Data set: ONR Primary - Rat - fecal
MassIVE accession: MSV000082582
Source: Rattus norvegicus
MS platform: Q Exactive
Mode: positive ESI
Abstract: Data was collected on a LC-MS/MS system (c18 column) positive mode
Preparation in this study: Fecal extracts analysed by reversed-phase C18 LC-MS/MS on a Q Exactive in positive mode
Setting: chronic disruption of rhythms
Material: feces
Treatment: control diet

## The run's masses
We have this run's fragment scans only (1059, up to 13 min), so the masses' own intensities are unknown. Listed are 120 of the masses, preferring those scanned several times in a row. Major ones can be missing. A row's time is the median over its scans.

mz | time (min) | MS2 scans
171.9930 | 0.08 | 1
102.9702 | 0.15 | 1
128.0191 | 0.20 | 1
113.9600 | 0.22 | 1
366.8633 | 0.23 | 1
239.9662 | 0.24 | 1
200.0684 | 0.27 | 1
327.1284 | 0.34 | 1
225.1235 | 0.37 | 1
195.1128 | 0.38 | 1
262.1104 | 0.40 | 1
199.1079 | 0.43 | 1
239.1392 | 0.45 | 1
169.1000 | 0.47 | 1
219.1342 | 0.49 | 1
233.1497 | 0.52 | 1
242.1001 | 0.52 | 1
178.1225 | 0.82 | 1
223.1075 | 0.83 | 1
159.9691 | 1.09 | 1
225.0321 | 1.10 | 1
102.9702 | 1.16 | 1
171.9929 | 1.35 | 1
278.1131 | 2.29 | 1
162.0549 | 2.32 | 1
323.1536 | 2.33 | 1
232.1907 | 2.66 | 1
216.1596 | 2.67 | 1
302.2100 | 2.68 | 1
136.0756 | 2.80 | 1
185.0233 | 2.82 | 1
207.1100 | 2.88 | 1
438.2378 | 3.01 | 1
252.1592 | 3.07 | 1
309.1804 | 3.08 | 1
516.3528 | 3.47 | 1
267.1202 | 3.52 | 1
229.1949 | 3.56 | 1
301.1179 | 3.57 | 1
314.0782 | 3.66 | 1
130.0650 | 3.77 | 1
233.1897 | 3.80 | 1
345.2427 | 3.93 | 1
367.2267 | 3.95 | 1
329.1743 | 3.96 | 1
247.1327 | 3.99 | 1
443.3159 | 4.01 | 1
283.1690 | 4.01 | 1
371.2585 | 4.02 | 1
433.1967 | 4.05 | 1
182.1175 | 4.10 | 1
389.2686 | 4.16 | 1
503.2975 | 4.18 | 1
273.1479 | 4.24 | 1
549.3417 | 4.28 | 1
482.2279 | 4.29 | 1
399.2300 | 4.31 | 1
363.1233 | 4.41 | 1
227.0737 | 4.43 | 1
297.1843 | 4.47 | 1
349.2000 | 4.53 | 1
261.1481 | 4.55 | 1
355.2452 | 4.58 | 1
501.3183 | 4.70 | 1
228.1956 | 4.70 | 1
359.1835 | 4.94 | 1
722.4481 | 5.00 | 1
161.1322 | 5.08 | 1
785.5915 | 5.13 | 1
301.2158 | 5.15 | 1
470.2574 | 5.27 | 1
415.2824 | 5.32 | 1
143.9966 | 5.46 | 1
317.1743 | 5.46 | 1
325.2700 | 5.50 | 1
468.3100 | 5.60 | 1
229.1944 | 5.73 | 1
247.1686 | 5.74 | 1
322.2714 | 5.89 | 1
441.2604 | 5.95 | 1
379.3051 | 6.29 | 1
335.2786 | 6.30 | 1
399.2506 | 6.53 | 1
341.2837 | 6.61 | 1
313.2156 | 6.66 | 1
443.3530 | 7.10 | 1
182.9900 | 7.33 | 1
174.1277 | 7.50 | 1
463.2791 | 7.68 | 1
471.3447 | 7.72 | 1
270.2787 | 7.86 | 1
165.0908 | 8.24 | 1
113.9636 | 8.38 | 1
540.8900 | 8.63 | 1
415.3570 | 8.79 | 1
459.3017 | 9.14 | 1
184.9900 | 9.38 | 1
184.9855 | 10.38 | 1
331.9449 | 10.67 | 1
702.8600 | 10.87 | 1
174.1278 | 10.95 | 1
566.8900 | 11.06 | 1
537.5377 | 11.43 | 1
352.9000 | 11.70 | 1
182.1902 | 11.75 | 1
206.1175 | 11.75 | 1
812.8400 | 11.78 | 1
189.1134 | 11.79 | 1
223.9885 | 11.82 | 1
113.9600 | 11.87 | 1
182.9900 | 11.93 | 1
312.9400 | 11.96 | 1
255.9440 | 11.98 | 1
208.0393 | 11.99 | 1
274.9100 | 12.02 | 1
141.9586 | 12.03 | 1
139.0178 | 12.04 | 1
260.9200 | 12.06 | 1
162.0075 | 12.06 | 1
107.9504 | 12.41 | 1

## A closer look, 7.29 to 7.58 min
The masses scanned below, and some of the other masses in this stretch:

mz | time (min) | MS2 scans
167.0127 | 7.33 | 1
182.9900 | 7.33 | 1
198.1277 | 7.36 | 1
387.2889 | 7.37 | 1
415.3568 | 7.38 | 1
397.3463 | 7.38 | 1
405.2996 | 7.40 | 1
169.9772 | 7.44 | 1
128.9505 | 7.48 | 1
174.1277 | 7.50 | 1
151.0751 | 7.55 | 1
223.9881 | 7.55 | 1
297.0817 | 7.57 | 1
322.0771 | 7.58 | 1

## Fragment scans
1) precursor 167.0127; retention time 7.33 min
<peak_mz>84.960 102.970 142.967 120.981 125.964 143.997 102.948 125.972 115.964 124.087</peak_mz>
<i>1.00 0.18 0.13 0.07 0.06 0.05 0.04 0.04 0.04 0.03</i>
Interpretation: Reads as inorganic or metal-containing ion. (p = 0.80)

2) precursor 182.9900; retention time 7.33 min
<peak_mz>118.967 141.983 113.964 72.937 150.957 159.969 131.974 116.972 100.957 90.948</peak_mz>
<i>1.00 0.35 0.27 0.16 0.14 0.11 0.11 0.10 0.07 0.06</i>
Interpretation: Reads as inorganic or metal-containing ion. (p = 0.80)

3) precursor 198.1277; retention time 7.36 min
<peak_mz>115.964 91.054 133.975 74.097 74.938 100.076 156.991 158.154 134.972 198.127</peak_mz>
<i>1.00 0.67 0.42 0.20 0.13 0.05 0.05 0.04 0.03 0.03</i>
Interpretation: Ion formula C14H16N+; adduct and structure open. Some main peaks are unassigned, so the spectrum may be mixed.

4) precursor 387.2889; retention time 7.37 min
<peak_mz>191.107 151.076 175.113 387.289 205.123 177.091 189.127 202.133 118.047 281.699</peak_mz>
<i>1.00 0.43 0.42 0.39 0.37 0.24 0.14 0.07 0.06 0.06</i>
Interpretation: Best ion formula, uncertain: C25H39O3+. (p = 0.89).
Chance of each structure: 11'-Carboxy-gamma-chromanol, Cc1c(O)cc2c(c1C)OC(C)(CCCC(C)CCCC(C)CCC(=O)O)CC2 as [M+H-H2O]+ (0.25); CC(=O)C(C)CCCC(C)=CCCC1(C)CCc2c(C)c(O)c(C)c(C)c2O1 as [M+H]+ (0.06); not listed (0.69)
Annotated peaks: 387.289 C25H39O3+ (precursor); 205.123 C13H17O2+; 191.107 C12H15O2+; 189.127 C13H17O+; 177.091 C11H13O2+; 151.076 C9H11O2+

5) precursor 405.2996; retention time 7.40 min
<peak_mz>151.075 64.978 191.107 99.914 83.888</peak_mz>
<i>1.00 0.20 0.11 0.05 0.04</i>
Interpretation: [M+H]+ of C25H40O4; a weak lead is 11'-Carboxy-gamma-chromanol, Cc1c(O)cc2c(c1C)OC(C)(CCCC(C)CCCC(C)CCC(=O)O)CC2 or something close to it. This scan alone may not settle the call. (p = 0.51).
Chance of each structure for C25H40O4 [M+H]+: 11'-Carboxy-gamma-chromanol, Cc1c(O)cc2c(c1C)OC(C)(CCCC(C)CCCC(C)CCC(=O)O)CC2 (0.30); not listed (0.70)
Annotated peaks: 191.107 C12H15O2+; 151.075 C9H11O2+

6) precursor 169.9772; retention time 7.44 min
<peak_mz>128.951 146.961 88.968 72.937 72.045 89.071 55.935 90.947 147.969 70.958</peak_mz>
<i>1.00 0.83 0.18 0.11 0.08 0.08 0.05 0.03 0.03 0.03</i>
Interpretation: Reads as inorganic or metal-containing ion. (p = 0.80)

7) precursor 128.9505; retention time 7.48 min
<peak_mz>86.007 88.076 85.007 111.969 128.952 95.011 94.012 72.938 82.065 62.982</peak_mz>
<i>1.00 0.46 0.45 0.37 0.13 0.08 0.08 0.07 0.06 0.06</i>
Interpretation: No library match. Formula: undetermined.

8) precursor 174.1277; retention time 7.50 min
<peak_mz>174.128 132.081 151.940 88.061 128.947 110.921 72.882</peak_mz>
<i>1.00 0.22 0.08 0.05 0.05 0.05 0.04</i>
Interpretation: Likely formula C12H15N ([M+H]+, ion C12H16N+).

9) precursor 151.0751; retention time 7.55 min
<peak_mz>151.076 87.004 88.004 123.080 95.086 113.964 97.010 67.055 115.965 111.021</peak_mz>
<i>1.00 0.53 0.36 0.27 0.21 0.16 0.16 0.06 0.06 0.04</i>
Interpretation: Ion formula C9H11O2+; adduct and structure open. This scan alone may not settle the call.

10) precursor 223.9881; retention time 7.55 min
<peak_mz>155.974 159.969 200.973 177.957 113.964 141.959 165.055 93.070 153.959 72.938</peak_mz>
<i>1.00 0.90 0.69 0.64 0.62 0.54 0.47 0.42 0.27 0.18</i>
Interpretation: Reads as inorganic or metal-containing ion. (p = 0.80)

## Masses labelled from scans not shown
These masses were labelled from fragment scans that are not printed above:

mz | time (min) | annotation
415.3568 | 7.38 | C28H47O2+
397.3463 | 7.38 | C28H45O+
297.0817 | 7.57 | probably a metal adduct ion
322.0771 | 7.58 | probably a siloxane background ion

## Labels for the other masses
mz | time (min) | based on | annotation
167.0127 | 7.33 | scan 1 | probably an inorganic or metal-containing ion
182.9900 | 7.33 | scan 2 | probably an inorganic or metal-containing ion
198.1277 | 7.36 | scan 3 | probably C14H16N+ (the spectrum may be mixed)
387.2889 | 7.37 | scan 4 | tentatively C25H39O3+
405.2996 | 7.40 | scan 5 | tentatively 11'-Carboxy-gamma-chromanol or an isomer, C25H40O4 [M+H]+
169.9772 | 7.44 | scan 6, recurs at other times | probably an inorganic or metal-containing ion (perhaps background, or a peak's tail)
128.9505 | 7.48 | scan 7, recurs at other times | no label (perhaps background, or a peak's tail)
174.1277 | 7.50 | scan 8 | probably C12H15N [M+H]+
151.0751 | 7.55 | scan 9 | probably C9H11O2+
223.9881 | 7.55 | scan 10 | probably an inorganic or metal-containing ion